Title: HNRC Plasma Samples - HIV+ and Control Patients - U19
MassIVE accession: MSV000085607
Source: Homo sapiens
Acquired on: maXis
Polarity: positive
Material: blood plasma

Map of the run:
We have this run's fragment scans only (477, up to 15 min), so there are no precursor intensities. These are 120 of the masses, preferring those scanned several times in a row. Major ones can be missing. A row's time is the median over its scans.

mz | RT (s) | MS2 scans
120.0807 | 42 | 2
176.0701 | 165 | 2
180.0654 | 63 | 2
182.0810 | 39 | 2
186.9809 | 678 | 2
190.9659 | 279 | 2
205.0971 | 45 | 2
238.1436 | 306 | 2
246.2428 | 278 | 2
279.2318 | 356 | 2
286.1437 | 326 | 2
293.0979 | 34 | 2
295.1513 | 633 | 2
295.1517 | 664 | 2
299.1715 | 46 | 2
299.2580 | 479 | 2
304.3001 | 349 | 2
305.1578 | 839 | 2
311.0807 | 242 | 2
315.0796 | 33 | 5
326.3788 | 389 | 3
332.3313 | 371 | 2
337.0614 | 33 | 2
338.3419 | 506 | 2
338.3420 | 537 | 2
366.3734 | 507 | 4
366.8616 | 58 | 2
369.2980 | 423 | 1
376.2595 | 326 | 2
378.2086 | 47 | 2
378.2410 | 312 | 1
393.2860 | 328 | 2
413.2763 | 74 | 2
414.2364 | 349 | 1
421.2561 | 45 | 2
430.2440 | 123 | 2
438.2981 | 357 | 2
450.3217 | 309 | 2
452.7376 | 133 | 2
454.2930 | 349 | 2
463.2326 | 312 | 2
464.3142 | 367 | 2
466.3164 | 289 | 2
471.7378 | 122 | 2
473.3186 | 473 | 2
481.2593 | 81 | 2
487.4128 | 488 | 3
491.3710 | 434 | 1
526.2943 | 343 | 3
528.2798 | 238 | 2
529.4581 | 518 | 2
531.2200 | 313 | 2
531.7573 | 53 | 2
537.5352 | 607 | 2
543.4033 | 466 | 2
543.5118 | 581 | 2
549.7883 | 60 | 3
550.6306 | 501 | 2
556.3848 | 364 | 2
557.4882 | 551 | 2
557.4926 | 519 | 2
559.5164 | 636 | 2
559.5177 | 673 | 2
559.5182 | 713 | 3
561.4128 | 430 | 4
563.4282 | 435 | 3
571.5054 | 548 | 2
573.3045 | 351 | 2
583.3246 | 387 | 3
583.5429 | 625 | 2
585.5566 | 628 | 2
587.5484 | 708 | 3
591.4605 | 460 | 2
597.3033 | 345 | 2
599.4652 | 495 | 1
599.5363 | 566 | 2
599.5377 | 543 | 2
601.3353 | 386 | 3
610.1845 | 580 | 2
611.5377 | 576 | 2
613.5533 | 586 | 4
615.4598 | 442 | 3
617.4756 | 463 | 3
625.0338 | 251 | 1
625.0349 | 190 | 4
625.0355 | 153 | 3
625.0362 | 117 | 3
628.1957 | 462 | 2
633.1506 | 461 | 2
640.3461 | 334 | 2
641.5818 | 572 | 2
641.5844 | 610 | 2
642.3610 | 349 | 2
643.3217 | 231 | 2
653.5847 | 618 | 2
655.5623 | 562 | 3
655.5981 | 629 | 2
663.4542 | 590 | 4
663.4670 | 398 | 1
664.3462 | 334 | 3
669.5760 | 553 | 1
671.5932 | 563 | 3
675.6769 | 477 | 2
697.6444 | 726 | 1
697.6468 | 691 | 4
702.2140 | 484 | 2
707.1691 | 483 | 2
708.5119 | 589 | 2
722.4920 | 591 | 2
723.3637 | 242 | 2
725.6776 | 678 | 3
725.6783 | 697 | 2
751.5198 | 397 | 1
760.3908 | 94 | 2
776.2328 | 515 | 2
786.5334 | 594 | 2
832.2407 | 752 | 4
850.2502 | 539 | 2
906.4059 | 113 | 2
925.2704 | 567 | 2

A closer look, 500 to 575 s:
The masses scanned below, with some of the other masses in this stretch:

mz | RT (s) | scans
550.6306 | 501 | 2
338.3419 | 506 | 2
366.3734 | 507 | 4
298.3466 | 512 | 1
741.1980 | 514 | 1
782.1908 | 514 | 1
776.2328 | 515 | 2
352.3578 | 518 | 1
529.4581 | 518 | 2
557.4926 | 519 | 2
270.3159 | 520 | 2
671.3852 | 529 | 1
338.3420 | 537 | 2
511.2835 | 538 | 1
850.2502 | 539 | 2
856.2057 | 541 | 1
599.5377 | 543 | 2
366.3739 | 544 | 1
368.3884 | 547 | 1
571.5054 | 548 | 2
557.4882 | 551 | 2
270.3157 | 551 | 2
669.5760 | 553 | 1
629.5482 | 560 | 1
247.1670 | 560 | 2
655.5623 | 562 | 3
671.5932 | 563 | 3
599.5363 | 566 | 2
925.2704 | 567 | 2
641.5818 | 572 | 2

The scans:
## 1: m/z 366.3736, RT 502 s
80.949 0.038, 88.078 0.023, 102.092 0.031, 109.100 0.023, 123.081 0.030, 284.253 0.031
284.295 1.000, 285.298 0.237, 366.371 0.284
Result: Likely N-cyclohexyloctadecanamide, CCCCCCCCCCCCCCCCCC(=O)NC1CCCCC1 or a close isomer (C24H47NO, [M+H]+). Estimated probability 0.78. Class: Fatty Acyls.
Fragment ions:
- 284.295 C18H38NO+ loss of C6H10
- 366.371 C24H48NO+ (precursor)

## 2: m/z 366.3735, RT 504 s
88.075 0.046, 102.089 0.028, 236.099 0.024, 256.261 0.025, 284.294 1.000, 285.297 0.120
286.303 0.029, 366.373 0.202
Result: Tentatively N-cyclohexyloctadecanamide, CCCCCCCCCCCCCCCCCC(=O)NC1CCCCC1 or a related isomer (C24H47NO, [M+H]+). Estimated probability 0.66.
Fragment ions:
- 88.075 C4H10NO+
- 284.294 C18H38NO+ loss of C6H10
- 366.373 C24H48NO+ (precursor)

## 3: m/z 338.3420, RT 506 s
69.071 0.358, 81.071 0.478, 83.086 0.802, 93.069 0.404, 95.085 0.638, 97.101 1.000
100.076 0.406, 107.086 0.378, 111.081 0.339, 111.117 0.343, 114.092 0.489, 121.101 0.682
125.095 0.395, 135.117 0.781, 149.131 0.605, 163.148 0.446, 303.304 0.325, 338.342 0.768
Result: Likely formula C22H43NO ([M+H]+, ion C22H44NO+). Estimated probability 0.96. Class: Fatty Acyls.
Fragment ions:
- 69.071 C5H9+
- 81.071 C6H9+
- 83.086 C6H11+
- 93.069 C7H9+
- 95.085 C7H11+
- 97.101 C7H13+
- 100.076 C5H10NO+
- 107.086 C8H11+
- 111.081 C7H11O+
- 111.117 C8H15+
- 114.092 C6H12NO+
- 121.101 C9H13+
- 125.095 C8H13O+
- 135.117 C10H15+
- 163.148 C12H19+
- 303.304 C22H39+ loss of H2O + NH3
- 338.342 C22H44NO+ (precursor)

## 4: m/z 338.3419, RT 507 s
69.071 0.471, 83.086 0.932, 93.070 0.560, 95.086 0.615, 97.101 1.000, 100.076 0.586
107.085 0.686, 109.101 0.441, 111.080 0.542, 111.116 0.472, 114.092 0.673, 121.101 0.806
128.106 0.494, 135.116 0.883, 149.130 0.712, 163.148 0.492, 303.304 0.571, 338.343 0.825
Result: Likely formula C22H43NO ([M+H]+, ion C22H44NO+). Estimated probability 0.96. Class: Fatty Acyls.
Fragment ions:
- 69.071 C5H9+
- 83.086 C6H11+
- 93.070 C7H9+
- 95.086 C7H11+
- 97.101 C7H13+
- 100.076 C5H10NO+
- 107.085 C8H11+
- 109.101 C8H13+
- 111.080 C7H11O+
- 111.116 C8H15+
- 114.092 C6H12NO+
- 121.101 C9H13+
- 128.106 C7H14NO+
- 135.116 C10H15+
- 163.148 C12H19+
- 303.304 C22H39+ loss of H2O + NH3
- 338.343 C22H44NO+ (precursor)

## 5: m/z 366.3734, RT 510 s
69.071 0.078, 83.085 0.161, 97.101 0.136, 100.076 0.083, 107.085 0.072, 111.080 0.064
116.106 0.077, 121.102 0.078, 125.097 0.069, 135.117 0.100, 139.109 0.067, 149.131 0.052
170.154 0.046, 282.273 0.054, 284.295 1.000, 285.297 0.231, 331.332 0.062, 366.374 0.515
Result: Likely formula C24H47NO ([M+H]+, ion C24H48NO+). Estimated probability 0.78.
Fragment ions:
- 83.085 C6H11+
- 97.101 C7H13+
- 100.076 C5H10NO+
- 107.085 C8H11+
- 111.080 C7H11O+
- 116.106 C6H14NO+
- 135.117 C10H15+
- 170.154 C10H20NO+
- 284.295 C18H38NO+ loss of C6H10
- 366.374 C24H48NO+ (precursor)

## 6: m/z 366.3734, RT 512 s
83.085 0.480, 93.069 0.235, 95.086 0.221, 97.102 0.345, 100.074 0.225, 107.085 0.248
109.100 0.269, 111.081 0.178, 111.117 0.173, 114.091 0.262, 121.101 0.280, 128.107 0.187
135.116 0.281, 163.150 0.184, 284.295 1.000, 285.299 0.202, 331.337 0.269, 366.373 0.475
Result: Likely formula C24H47NO ([M+H]+, ion C24H48NO+). Estimated probability 0.92.
Fragment ions:
- 83.085 C6H11+
- 95.086 C7H11+
- 97.102 C7H13+
- 107.085 C8H11+
- 109.100 C8H13+
- 111.081 C7H11O+
- 111.117 C8H15+
- 114.091 C6H12NO+
- 121.101 C9H13+
- 128.107 C7H14NO+
- 135.116 C10H15+
- 284.295 C18H38NO+ loss of C6H10
- 366.373 C24H48NO+ (precursor)

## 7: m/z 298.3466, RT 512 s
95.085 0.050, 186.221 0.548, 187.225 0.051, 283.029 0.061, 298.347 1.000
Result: Composition C20H44N+; not identified further. Estimated probability 0.99. Class: Organonitrogen compounds.
Fragment ions:
- 186.221 C12H28N+
- 298.347 C20H44N+ (precursor)

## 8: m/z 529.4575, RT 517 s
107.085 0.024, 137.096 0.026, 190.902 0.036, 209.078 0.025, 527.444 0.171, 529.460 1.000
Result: Candidate ion formulas, none certain: C30H61N2O5+, score 0.23. Fragments with one fitting formula: 137.096 C9H13O+, 107.085 C8H11+.

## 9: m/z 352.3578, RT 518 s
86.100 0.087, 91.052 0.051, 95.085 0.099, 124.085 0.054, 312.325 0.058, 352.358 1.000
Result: Best ion formula, uncertain: C23H46NO+.

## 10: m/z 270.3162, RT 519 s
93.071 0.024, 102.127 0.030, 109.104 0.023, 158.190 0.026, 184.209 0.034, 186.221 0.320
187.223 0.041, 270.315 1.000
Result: Composition C18H40N+; not identified further. Estimated probability 1.00. Class: Organonitrogen compounds.
Fragment ions:
- 102.127 C6H16N+
- 158.190 C10H24N+
- 186.221 C12H28N+ loss of C6H12
- 270.315 C18H40N+ (precursor)

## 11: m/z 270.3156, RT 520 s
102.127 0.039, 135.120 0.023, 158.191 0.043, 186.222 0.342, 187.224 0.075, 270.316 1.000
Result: Composition C18H40N+; not identified further. Estimated probability 1.00. Class: Organonitrogen compounds.
Fragment ions:
- 102.127 C6H16N+
- 186.222 C12H28N+ loss of C6H12
- 270.316 C18H40N+ (precursor)

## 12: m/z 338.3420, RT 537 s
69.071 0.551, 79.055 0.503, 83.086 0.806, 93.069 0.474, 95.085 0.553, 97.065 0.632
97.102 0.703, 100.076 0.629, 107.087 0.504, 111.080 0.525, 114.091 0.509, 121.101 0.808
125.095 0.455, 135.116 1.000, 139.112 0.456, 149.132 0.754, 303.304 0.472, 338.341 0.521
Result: A weak lead: FA 22:1 amide, C22H43NO, [M+H]+. Estimated probability 0.97.
Fragment ions:
- 69.071 C5H9+
- 79.055 C6H7+
- 83.086 C6H11+
- 93.069 C7H9+
- 95.085 C7H11+
- 97.065 C6H9O+
- 97.102 C7H13+
- 100.076 C5H10NO+
- 111.080 C7H11O+
- 114.091 C6H12NO+
- 121.101 C9H13+
- 135.116 C10H15+
- 139.112 C9H15O+
- 149.132 C11H17+
- 303.304 C22H39+ loss of H2O + NH3
- 338.341 C22H44NO+ (precursor)

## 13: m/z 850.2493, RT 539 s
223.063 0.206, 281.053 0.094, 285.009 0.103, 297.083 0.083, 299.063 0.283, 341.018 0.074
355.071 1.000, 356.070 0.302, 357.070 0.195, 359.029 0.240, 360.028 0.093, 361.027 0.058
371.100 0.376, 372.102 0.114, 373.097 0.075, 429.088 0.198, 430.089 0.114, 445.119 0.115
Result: Reads as siloxane background ion. Estimated probability 0.95.

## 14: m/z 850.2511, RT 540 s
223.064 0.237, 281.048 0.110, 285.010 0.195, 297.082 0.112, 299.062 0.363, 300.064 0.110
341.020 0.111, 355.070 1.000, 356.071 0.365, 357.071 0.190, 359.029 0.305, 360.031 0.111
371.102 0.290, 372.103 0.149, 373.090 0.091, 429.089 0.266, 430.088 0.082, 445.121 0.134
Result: No confident match or formula.

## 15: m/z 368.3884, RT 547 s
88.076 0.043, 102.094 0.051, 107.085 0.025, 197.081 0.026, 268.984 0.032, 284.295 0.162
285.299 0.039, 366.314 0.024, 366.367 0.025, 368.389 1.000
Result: Tentatively N-hexyloctadecanamide, CCCCCCCCCCCCCCCCCC(=O)NCCCCCC or a related isomer (C24H49NO, [M+H]+). Estimated probability 0.51.
Ranked candidates for C24H49NO [M+H]+:
- 0.43 N-hexyloctadecanamide, CCCCCCCCCCCCCCCCCC(=O)NCCCCCC
- 0.57 other
Fragment ions:
- 88.076 C4H10NO+
- 107.085 C8H11+
- 284.295 C18H38NO+ loss of C6H12
- 368.389 C24H50NO+ (precursor)

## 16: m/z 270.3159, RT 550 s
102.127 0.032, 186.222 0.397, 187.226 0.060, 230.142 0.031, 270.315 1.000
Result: Composition C18H40N+; not identified further. Estimated probability 1.00. Class: Organonitrogen compounds.
Fragment ions:
- 102.127 C6H16N+
- 186.222 C12H28N+ loss of C6H12
- 270.315 C18H40N+ (precursor)

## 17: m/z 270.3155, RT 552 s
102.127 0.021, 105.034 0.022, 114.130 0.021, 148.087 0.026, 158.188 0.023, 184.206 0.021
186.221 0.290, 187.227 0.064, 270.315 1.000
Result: Candidate ion formulas, none certain: C18H40N+, score 0.70. Assuming C18H40N+: fragments: 186.221 C12H28N+, 184.206 C12H26N+.

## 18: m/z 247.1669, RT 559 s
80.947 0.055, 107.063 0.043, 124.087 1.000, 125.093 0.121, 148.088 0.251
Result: Best ion formula, uncertain: C12H19N6+. The call may need more than this one scan. Estimated probability 0.52.
Fragment ions:
- 124.087 C6H10N3+
- 148.088 C8H10N3+ loss of C4H9N3

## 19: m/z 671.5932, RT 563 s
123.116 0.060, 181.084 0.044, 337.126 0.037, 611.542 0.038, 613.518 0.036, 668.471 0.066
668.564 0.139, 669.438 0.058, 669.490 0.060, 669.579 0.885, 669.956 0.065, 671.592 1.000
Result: Reads as inorganic or metal-containing ion. A better scan would help confirm this. Estimated probability 0.78.

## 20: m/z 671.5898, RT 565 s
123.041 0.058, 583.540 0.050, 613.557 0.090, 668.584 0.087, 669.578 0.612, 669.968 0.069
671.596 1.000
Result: Reads as inorganic or metal-containing ion. Estimated probability 0.80.

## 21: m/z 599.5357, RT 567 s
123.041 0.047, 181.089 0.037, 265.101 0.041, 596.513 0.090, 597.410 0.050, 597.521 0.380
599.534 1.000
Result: Candidate ion formulas, none certain: C35H71N2O5+, score 0.14.

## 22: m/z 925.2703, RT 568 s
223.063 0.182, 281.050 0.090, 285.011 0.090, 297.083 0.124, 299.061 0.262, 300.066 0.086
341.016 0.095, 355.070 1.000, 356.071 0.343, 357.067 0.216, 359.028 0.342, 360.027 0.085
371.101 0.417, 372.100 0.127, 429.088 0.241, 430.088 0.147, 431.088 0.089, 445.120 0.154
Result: Reads as siloxane background ion. Estimated probability 0.95.

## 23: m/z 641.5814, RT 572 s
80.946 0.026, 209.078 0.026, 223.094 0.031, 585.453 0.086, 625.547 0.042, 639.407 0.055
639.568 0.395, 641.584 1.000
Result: Candidate ion formulas, none certain: C38H77N2O5+, score 0.14.

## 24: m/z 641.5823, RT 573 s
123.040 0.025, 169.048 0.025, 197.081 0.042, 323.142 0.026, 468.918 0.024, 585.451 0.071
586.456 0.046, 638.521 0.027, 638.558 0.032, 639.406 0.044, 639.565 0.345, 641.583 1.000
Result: Candidate ion formulas, none certain: C38H77N2O5+, score 0.25.

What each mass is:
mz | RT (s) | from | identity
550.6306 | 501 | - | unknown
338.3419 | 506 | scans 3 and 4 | probably C22H43NO [M+H]+
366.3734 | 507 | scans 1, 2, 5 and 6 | likely N-cyclohexyloctadecanamide or an isomer, C24H47NO [M+H]+, usually a lab contaminant
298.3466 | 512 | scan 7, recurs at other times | C20H44N+ (perhaps background, or a peak's tail)
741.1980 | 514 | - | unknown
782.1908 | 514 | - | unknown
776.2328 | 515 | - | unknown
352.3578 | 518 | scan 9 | tentatively C23H46NO+
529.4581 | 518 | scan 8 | unknown
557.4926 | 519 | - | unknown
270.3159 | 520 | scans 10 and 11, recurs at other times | C18H40N+ (perhaps background, or a peak's tail)
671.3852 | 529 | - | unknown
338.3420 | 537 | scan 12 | tentatively FA 22:1 amide, C22H43NO [M+H]+, usually a lab contaminant
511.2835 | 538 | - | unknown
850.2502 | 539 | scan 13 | probably a siloxane background ion
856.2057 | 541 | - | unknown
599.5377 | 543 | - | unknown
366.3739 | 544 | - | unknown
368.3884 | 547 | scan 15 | tentatively N-hexyloctadecanamide or an isomer, C24H49NO [M+H]+
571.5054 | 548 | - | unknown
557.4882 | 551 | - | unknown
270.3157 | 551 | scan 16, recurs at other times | C18H40N+ (perhaps background, or a peak's tail)
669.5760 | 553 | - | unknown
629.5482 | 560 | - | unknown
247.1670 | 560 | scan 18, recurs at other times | tentatively C12H19N6+ (perhaps background, or a peak's tail)
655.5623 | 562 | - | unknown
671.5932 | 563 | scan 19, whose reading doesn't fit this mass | unknown
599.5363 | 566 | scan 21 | unknown
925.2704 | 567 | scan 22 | probably a siloxane background ion
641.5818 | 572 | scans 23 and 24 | unknown